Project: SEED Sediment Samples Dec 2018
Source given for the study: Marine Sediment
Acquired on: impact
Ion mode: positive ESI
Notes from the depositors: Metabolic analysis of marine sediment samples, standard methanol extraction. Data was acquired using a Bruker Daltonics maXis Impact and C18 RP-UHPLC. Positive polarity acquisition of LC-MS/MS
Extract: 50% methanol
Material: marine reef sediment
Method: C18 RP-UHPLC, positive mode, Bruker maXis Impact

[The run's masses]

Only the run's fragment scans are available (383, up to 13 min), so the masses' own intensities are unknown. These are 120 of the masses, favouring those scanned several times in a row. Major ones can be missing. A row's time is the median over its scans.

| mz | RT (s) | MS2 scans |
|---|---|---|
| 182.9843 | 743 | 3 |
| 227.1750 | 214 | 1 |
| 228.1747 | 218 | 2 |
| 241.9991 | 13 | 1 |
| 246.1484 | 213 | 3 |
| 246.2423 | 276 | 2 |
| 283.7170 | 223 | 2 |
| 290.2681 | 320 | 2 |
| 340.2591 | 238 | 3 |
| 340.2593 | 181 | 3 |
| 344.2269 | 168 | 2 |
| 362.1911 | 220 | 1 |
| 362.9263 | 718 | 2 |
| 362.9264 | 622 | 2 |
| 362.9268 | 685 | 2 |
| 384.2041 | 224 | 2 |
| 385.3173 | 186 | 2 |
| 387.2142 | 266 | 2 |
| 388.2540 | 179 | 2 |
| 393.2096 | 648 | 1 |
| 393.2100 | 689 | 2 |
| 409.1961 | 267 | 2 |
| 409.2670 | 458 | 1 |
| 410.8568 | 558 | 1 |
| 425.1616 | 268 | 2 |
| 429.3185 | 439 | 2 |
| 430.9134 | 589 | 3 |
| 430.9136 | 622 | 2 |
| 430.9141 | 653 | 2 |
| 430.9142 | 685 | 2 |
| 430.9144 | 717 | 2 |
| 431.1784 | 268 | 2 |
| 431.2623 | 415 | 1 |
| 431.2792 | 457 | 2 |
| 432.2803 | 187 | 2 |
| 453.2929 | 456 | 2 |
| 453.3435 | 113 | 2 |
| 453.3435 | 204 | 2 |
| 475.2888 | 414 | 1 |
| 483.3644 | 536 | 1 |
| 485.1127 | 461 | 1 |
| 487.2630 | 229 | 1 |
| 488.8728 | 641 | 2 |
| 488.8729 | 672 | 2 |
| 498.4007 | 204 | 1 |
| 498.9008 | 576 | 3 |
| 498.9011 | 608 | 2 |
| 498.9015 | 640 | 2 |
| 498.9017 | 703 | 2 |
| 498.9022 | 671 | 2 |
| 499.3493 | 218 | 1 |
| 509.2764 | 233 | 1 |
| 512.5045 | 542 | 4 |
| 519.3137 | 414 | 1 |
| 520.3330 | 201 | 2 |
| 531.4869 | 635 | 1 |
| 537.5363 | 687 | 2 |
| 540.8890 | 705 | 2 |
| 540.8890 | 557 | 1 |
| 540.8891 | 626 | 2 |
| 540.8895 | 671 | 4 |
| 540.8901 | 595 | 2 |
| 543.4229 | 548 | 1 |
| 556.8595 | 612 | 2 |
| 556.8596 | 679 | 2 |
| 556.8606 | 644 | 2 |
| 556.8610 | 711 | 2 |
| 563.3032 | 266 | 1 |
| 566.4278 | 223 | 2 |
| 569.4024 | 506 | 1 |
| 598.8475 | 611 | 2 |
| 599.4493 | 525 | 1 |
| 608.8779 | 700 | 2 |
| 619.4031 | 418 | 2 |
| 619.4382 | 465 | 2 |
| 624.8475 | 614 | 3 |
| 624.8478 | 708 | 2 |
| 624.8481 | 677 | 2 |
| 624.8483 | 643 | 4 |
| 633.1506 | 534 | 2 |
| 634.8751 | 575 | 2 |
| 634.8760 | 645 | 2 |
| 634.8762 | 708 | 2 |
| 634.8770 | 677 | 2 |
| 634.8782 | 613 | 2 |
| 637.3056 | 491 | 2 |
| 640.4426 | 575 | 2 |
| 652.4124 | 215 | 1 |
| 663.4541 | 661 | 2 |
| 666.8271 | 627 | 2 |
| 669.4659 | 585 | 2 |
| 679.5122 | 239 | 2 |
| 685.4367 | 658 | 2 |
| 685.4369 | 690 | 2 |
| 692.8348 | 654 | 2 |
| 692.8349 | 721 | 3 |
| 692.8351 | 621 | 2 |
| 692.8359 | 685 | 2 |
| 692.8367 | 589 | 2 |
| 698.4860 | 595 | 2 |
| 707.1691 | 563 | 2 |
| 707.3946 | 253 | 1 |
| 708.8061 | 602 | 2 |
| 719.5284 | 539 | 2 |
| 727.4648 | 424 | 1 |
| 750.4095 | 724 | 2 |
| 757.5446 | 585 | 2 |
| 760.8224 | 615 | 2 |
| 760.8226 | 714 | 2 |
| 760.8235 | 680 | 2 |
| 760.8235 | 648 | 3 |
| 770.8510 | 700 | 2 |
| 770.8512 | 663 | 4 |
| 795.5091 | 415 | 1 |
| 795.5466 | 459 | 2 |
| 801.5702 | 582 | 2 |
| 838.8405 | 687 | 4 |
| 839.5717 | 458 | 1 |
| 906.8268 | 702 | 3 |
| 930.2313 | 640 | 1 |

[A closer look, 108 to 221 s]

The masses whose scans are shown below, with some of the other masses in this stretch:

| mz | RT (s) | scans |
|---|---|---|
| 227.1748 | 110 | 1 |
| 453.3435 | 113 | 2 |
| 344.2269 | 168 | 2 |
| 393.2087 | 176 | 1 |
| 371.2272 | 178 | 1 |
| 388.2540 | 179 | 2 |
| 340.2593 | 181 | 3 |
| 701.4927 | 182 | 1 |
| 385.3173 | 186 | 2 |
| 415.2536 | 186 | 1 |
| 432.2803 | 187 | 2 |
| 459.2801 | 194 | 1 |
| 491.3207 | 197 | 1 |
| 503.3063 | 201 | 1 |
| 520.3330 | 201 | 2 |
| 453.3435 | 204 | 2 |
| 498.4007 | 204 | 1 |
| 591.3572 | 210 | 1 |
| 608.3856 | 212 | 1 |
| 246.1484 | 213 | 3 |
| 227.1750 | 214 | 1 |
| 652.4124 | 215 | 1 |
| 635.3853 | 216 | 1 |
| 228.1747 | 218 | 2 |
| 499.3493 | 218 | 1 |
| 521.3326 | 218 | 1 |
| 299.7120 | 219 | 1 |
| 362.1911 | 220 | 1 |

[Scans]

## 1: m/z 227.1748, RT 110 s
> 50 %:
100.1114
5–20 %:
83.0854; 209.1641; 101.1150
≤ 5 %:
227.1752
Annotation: Tentatively 1,8-diazacyclotetradecane-2,7-dione, O=C1CCCCC(=O)NCCCCCCN1 (C12H22N2O2, [M+H]+). Estimated probability 0.63.
Annotated peaks: 83.0854 = C6H11+ (loss of C6H12N2O2); 100.1114 = C6H14N+ (loss of C6H9NO2); 209.1641 = C12H21N2O+ (loss of H2O); 227.1752 = precursor
Structure candidates for C12H22N2O2 [M+H]+, most likely first: 1,8-diazacyclotetradecane-2,7-dione, O=C1CCCCC(=O)NCCCCCCN1 (0.63); other (0.37)

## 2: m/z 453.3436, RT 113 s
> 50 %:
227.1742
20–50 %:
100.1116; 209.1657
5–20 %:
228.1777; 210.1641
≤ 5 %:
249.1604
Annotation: Elutes with scan 1, and together they fit one molecule, C12H22N2O2, as [M+H]+ there and [2M+H]+ here. The ion is then C24H45N4O4+.
Annotated peaks: 100.1116 = C6H14N+; 227.1742 = C12H23N2O2+; 249.1604 = C14H21N2O2+

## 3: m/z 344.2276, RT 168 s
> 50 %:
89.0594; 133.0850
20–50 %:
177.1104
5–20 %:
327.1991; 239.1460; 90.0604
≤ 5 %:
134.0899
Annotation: [M+NH4]+ of C14H30O8: heptaethylene glycol, OCCOCCOCCOCCOCCOCCOCCO. Estimated probability 0.96. Class: Organooxygen compounds.
Annotated peaks: 89.0594 = C4H9O2+ (*CCOCCO); 133.0850 = C6H13O3+ (*CCOCCOCCO)
Structure candidates for C14H30O8 [M+NH4]+, most likely first: heptaethylene glycol, OCCOCCOCCOCCOCCOCCOCCO (0.96); other (0.04)

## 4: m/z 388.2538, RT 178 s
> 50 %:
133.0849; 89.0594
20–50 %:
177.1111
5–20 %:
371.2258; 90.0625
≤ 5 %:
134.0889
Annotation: [M+NH4]+ of C16H34O9, probably Octaethylene glycol, OCCOCCOCCOCCOCCOCCOCCOCCO. Estimated probability 0.89. Class: Organooxygen compounds.
Annotated peaks: 89.0594 = C4H9O2+ (*CCOCCO); 133.0849 = C6H13O3+ (*CCOCCOCCO); 177.1111 = C8H17O4+ (*CCOCCOCCOCCO); 371.2258 = C16H35O9+ (loss of NH3)
Structure candidates for C16H34O9 [M+NH4]+, most likely first: Octaethylene glycol, OCCOCCOCCOCCOCCOCCOCCOCCO (0.89); other (0.11)

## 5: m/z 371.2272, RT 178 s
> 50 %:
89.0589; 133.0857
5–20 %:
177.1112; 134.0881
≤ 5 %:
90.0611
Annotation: Elutes with scan 4, and together they fit one molecule, C16H34O9, as [M+NH4]+ there and [M+H]+ here. [M+H]+ of C16H34O9: Octaethylene glycol, OCCOCCOCCOCCOCCOCCOCCOCCO. Estimated probability 0.91. Class: Organooxygen compounds.
Annotated peaks: 89.0589 = C4H9O2+ (*CCOCCO); 133.0857 = C6H13O3+ (*CCOCCOCCO); 177.1112 = C8H17O4+ (*CCOCCOCCOCCO)
Structure candidates for C16H34O9 [M+H]+, most likely first: Octaethylene glycol, OCCOCCOCCOCCOCCOCCOCCOCCO (0.91); other (0.09)

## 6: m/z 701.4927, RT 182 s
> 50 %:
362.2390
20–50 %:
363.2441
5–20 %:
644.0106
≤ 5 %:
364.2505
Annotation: Ion formula probably C36H66N6NaO6+. Estimated probability 0.56.
Annotated peaks: 362.2390 = C15H32N5O5+

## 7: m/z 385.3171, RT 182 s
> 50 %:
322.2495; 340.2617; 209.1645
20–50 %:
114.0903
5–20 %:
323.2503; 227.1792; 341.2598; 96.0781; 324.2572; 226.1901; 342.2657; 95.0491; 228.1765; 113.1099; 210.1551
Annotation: The ion is C20H41N4O3+. This scan alone may not settle the call.

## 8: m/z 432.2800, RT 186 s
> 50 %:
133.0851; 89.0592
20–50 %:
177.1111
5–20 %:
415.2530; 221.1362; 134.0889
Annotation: [M+NH4]+ of C18H38O10, probably Nonaethylene glycol, OCCOCCOCCOCCOCCOCCOCCOCCOCCO. Estimated probability 0.87. Class: Organooxygen compounds.
Annotated peaks: 89.0592 = C4H9O2+ (*CCOCCO); 133.0851 = C6H13O3+ (*CCOCCOCCO); 177.1111 = C8H17O4+ (*CCOCCOCCOCCO); 415.2530 = C18H39O10+ (loss of NH3)
Structure candidates for C18H38O10 [M+NH4]+, most likely first: Nonaethylene glycol, OCCOCCOCCOCCOCCOCCOCCOCCOCCO (0.87); other (0.13)

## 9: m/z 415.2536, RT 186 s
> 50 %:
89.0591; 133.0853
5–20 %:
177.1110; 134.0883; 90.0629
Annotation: Elutes with scan 8, and together they fit one molecule, C18H38O10, as [M+NH4]+ there and [M+H]+ here. [M+H]+ of C18H38O10: Nonaethylene glycol, OCCOCCOCCOCCOCCOCCOCCOCCOCCO. Estimated probability 0.91. Class: Organooxygen compounds.
Annotated peaks: 89.0591 = C4H9O2+ (*CCOCCO); 133.0853 = C6H13O3+ (*CCOCCOCCO); 177.1110 = C8H17O4+ (*CCOCCOCCOCCO)
Structure candidates for C18H38O10 [M+H]+, most likely first: Nonaethylene glycol, OCCOCCOCCOCCOCCOCCOCCOCCOCCO (0.91); other (0.09)

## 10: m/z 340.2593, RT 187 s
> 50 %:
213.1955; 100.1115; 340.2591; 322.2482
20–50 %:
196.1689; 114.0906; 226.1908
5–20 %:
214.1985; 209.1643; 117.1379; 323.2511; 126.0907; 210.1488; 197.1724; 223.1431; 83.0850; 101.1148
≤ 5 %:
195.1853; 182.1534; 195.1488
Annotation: The ion is C18H34N3O3+. Estimated probability 0.97.
Annotated peaks: 83.0850 = C6H11+; 100.1115 = C6H14N+; 114.0906 = C6H12NO+; 117.1379 = C6H17N2+; 126.0907 = C7H12NO+; 182.1534 = C11H20NO+ (loss of C7H14N2O2); 195.1488 = C11H19N2O+ (loss of C7H15NO2); 195.1853 = C12H23N2+ (loss of C6H11NO3); 196.1689 = C12H22NO+ (loss of C6H12N2O2); 209.1643 = C12H21N2O+ (loss of C6H13NO2); 210.1488 = C12H20NO2+ (loss of C6H14N2O); 213.1955 = C12H25N2O+ (loss of C6H9NO2); 223.1431 = C12H19N2O2+ (loss of C6H15NO); 226.1908 = C12H24N3O+ (loss of C6H10O2); 322.2482 = C18H32N3O2+ (loss of H2O); 340.2591 = precursor

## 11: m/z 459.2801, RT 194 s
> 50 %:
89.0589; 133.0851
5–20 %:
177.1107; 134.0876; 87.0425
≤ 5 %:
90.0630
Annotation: [M+H]+ of C20H42O11: decaethylene glycol, OCCOCCOCCOCCOCCOCCOCCOCCOCCOCCO. Estimated probability 0.91. Class: Organooxygen compounds.
Annotated peaks: 89.0589 = C4H9O2+ (*CCOCCO); 133.0851 = C6H13O3+ (*CCOCCOCCO)
Structure candidates for C20H42O11 [M+H]+, most likely first: decaethylene glycol, OCCOCCOCCOCCOCCOCCOCCOCCOCCOCCO (0.91); other (0.09)

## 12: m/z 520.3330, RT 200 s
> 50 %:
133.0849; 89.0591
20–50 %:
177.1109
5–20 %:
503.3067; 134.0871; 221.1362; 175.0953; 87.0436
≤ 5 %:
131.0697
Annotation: C22H46O12, seen as [M+NH4]+. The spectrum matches undecaethylene glycol, OCCOCCOCCOCCOCCOCCOCCOCCOCCOCCOCCO (MSI level 2). (Organooxygen compounds).
Annotated peaks: 87.0436 = C4H7O2+; 89.0591 = C4H9O2+ (*CCOCCO); 131.0697 = C6H11O3+; 133.0849 = C6H13O3+ (*CCOCCOCCO); 175.0953 = C8H15O4+; 503.3067 = C22H47O12+ (loss of NH3)

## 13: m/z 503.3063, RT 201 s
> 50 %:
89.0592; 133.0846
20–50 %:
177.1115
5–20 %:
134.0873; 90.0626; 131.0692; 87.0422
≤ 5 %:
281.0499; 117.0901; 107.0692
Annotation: Comes out with scan 12, and the two masses fit one molecule, C22H46O12, as [M+NH4]+ there and [M+H]+ here. Neutral formula C22H46O12 ([M+H]+); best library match undecaethylene glycol, SMILES OCCOCCOCCOCCOCCOCCOCCOCCOCCOCCOCCO. Compound class: Organooxygen compounds.
Annotated peaks: 89.0592 = C4H9O2+ (*CCOCCO); 107.0692 = C4H11O3+ (*OCCOCCO); 117.0901 = C6H13O2+; 131.0692 = C6H11O3+; 177.1115 = C8H17O4+ (*CCOCCOCCOCCO)

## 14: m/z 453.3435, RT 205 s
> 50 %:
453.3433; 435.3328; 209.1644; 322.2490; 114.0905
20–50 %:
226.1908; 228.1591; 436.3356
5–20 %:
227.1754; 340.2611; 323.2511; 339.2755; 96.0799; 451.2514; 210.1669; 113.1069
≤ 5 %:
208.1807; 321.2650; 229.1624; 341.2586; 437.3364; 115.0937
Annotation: The ion is C24H45N4O4+. Estimated probability 0.99. Class: Lactams.
Annotated peaks: 96.0799 = C6H10N+; 113.1069 = C6H13N2+; 114.0905 = C6H12NO+; 208.1807 = C12H22N3+; 209.1644 = C12H21N2O+; 226.1908 = C12H24N3O+; 227.1754 = C12H23N2O2+; 228.1591 = C12H22NO3+; 321.2650 = C18H33N4O+ (loss of C6H12O3); 322.2490 = C18H32N3O2+ (loss of C6H13NO2); 339.2755 = C18H35N4O2+ (loss of C6H10O2); 341.2586 = C22H33N2O+; 435.3328 = C24H43N4O3+ (loss of H2O); 453.3433 = precursor

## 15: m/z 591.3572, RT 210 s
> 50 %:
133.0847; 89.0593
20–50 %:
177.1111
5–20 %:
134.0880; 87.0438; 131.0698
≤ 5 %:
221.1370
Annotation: Neutral formula C26H54O14 ([M+H]+); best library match HO-PEG13-OH, SMILES C(COCCOCCO)OCCOCCOCCOCCOCCOCCOCCOCCOCCOCCO.
Annotated peaks: 87.0438 = C4H7O2+; 89.0593 = C4H9O2+ (*CCOCCO); 131.0698 = C6H11O3+; 177.1111 = C8H17O4+ (*CCOCCOCCOCCO)

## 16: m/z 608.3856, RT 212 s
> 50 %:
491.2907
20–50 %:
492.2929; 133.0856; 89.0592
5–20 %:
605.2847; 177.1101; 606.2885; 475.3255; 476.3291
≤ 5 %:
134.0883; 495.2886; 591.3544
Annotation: Comes out with scan 15, and the two masses fit one molecule, C26H54O14, as [M+H]+ there and [M+NH4]+ here. That would make the ion C26H58NO14+.

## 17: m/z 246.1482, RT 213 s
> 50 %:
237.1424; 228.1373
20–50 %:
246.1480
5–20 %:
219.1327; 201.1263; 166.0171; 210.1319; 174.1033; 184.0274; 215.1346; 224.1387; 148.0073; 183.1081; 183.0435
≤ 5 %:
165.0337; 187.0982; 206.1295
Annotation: Neutral losses: H2O to 228.1373, CH3NO to 201.1263.

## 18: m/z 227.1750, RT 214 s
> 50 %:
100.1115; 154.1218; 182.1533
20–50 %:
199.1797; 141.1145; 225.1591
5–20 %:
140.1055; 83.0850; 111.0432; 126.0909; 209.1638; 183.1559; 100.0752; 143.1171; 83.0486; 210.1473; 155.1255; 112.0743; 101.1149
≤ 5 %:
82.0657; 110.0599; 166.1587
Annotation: The ion is C12H23N2O2+. Estimated probability 0.94.
Annotated peaks: 82.0657 = C5H8N+ (loss of C7H15NO2); 83.0486 = C5H7O+ (loss of C7H16N2O); 83.0850 = C6H11+ (loss of C6H12N2O2); 100.0752 = C5H10NO+ (loss of C7H13NO); 100.1115 = C6H14N+ (loss of C6H9NO2); 110.0599 = C6H8NO+ (loss of C6H15NO); 111.0432 = C6H7O2+ (loss of C6H16N2); 126.0909 = C7H12NO+ (loss of C5H11NO); 143.1171 = C7H15N2O+ (loss of C5H8O); 154.1218 = C9H16NO+ (loss of C3H7NO); 166.1587 = C11H20N+ (loss of CH3NO2); 182.1533 = C11H20NO+ (loss of CH3NO); 199.1797 = C11H23N2O+ (loss of CO); 209.1638 = C12H21N2O+ (loss of H2O)

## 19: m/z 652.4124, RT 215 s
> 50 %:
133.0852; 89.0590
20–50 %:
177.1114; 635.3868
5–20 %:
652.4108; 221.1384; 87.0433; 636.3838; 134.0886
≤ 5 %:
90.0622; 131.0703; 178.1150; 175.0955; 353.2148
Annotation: [M+NH4]+ of C28H58O15, probably HO-PEG14-OH, OCCOCCOCCOCCOCCOCCOCCOCCOCCOCCOCCOCCOCCOCCO. Estimated probability 0.86. Class: Organooxygen compounds.
Annotated peaks: 87.0433 = C4H7O2+; 89.0590 = C4H9O2+ (*CCOCCO); 131.0703 = C6H11O3+; 133.0852 = C6H13O3+ (*CCOCCOCCO); 175.0955 = C8H15O4+; 177.1114 = C8H17O4+ (*CCOCCOCCOCCO); 221.1384 = C10H21O5+ (*CCOCCOCCOCCOCCO); 652.4108 = precursor
Structure candidates for C28H58O15 [M+NH4]+, most likely first: HO-PEG14-OH, OCCOCCOCCOCCOCCOCCOCCOCCOCCOCCOCCOCCOCCOCCO (0.86); other (0.14)

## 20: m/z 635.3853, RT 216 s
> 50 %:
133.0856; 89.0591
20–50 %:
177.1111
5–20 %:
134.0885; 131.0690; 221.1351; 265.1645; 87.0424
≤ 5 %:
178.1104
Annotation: Appears at about the same time as scan 19, and the two masses fit one molecule, C28H58O15, as [M+NH4]+ there and [M+H]+ here. [M+H]+ of C28H58O15, probably HO-PEG14-OH, OCCOCCOCCOCCOCCOCCOCCOCCOCCOCCOCCOCCOCCOCCO. Estimated probability 0.81. Class: Organooxygen compounds.
Annotated peaks: 89.0591 = C4H9O2+ (*CCOCCO); 133.0856 = C6H13O3+ (*CCOCCOCCO); 177.1111 = C8H17O4+ (*CCOCCOCCOCCO); 265.1645 = C12H25O6+ (*CCOCCOCCOCCOCCOCCO)
Structure candidates for C28H58O15 [M+H]+, most likely first: HO-PEG14-OH, OCCOCCOCCOCCOCCOCCOCCOCCOCCOCCOCCOCCOCCOCCO (0.81); other (0.19)

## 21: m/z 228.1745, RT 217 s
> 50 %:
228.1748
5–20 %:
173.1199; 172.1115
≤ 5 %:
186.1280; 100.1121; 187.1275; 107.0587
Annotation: The ion is C16H22N+. Estimated probability 0.99.
Annotated peaks: 100.1121 = C6H14N+ (loss of C10H8); 172.1115 = C12H14N+ (loss of C4H8); 173.1199 = C12H15N+•; 186.1280 = C13H16N+ (loss of C3H6); 228.1748 = precursor

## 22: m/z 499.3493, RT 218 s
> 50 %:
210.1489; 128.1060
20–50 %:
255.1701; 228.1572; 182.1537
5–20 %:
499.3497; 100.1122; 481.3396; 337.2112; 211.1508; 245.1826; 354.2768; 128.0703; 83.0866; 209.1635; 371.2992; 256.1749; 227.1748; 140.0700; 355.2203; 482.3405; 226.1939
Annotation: Ion C25H47N4O6+, likely [M+H]+ of C25H46N4O6; structure open. Estimated probability 0.98. Class: Carboxylic acids and derivatives.
Annotated peaks: 100.1122 = C6H14N+; 128.0703 = C6H10NO2+; 128.1060 = C7H14NO+; 140.0700 = C7H10NO2+; 182.1537 = C11H20NO+; 210.1489 = C12H20NO2+; 227.1748 = C12H23N2O2+; 255.1701 = C13H23N2O3+; 337.2112 = C18H29N2O4+ (loss of C7H18N2O2); 481.3396 = C25H45N4O5+ (loss of H2O); 499.3497 = precursor

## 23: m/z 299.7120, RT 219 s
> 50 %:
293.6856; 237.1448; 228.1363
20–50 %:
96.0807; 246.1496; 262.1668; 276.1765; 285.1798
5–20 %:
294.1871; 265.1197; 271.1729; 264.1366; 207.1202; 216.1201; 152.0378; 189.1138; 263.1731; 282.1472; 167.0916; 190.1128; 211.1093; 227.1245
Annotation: No confident match or formula.

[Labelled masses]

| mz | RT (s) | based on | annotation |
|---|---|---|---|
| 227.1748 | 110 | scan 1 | tentatively 1,8-diazacyclotetradecane-2,7-dione, C12H22N2O2 [M+H]+, usually a lab contaminant |
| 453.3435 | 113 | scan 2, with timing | probably [2M+H]+ of the molecule that gives 227.1748 (tentatively 1,8-diazacyclotetradecane-2,7-dione), usually a lab contaminant |
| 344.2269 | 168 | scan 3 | heptaethylene glycol, C14H30O8 [M+NH4]+, usually a lab contaminant |
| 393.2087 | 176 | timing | probably [M+Na]+ of the molecule that gives 371.2272 (Octaethylene glycol), usually a lab contaminant |
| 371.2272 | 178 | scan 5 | Octaethylene glycol, C16H34O9 [M+H]+, usually a lab contaminant |
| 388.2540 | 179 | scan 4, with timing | probably [M+NH4]+ of the molecule that gives 371.2272 (Octaethylene glycol), usually a lab contaminant |
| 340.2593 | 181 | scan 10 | C18H34N3O3+ |
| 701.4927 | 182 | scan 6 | tentatively C36H66N6NaO6+ |
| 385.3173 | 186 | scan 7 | probably C20H41N4O3+ |
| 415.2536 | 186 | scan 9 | Nonaethylene glycol, C18H38O10 [M+H]+, usually a lab contaminant |
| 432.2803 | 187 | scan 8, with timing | probably [M+NH4]+ of the molecule that gives 415.2536 (Nonaethylene glycol), usually a lab contaminant |
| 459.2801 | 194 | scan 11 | decaethylene glycol, C20H42O11 [M+H]+, usually a lab contaminant |
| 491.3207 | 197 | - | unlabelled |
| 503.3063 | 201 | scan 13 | putatively undecaethylene glycol, C22H46O12 [M+H]+, usually a lab contaminant |
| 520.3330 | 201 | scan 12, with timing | probably [M+NH4]+ of the molecule that gives 503.3063 (putatively undecaethylene glycol), usually a lab contaminant |
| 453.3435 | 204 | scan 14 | C24H45N4O4+ |
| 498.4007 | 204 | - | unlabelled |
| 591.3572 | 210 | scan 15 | putatively HO-PEG13-OH, C26H54O14 [M+H]+, usually a lab contaminant |
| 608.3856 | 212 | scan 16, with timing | probably [M+NH4]+ of the molecule that gives 591.3572 (putatively HO-PEG13-OH), usually a lab contaminant |
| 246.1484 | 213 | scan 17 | unlabelled |
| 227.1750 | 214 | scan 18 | C12H23N2O2+ |
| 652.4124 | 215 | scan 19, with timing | probably [M+NH4]+ of the molecule that gives 635.3853 (likely HO-PEG14-OH), usually a lab contaminant |
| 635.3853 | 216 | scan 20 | likely HO-PEG14-OH, C28H58O15 [M+H]+, usually a lab contaminant |
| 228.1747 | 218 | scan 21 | C16H22N+ |
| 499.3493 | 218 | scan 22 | probably C25H46N4O6 [M+H]+ |
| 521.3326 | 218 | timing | probably [M+Na]+ of the molecule that gives 499.3493 (C25H46N4O6) |
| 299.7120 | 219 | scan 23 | unlabelled |
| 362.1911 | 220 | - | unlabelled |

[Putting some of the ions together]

- At 110 s, 2 masses probably come from one molecule, tentatively 1,8-diazacyclotetradecane-2,7-dione (C12H22N2O2), usually a lab contaminant: 227.1748 [M+H]+ and 453.3435 [2M+H]+.
- At 178 s, 3 masses probably come from one molecule, Octaethylene glycol (C16H34O9), usually a lab contaminant: 371.2272 [M+H]+, 393.2087 [M+Na]+ and 388.2540 [M+NH4]+.
- At 186 s, 2 masses probably come from one molecule, Nonaethylene glycol (C18H38O10), usually a lab contaminant: 415.2536 [M+H]+ and 432.2803 [M+NH4]+.
- At 201 s, 2 masses probably come from one molecule, putatively undecaethylene glycol (C22H46O12), usually a lab contaminant: 503.3063 [M+H]+ and 520.3330 [M+NH4]+.
- At 210 s, 2 masses probably come from one molecule, putatively HO-PEG13-OH (C26H54O14), usually a lab contaminant: 591.3572 [M+H]+ and 608.3856 [M+NH4]+.
- At 216 s, 2 masses probably come from one molecule, likely HO-PEG14-OH (C28H58O15), usually a lab contaminant: 635.3853 [M+H]+ and 652.4124 [M+NH4]+.
- At 218 s, 2 masses probably come from one molecule, C25H46N4O6: 499.3493 [M+H]+ and 521.3326 [M+Na]+.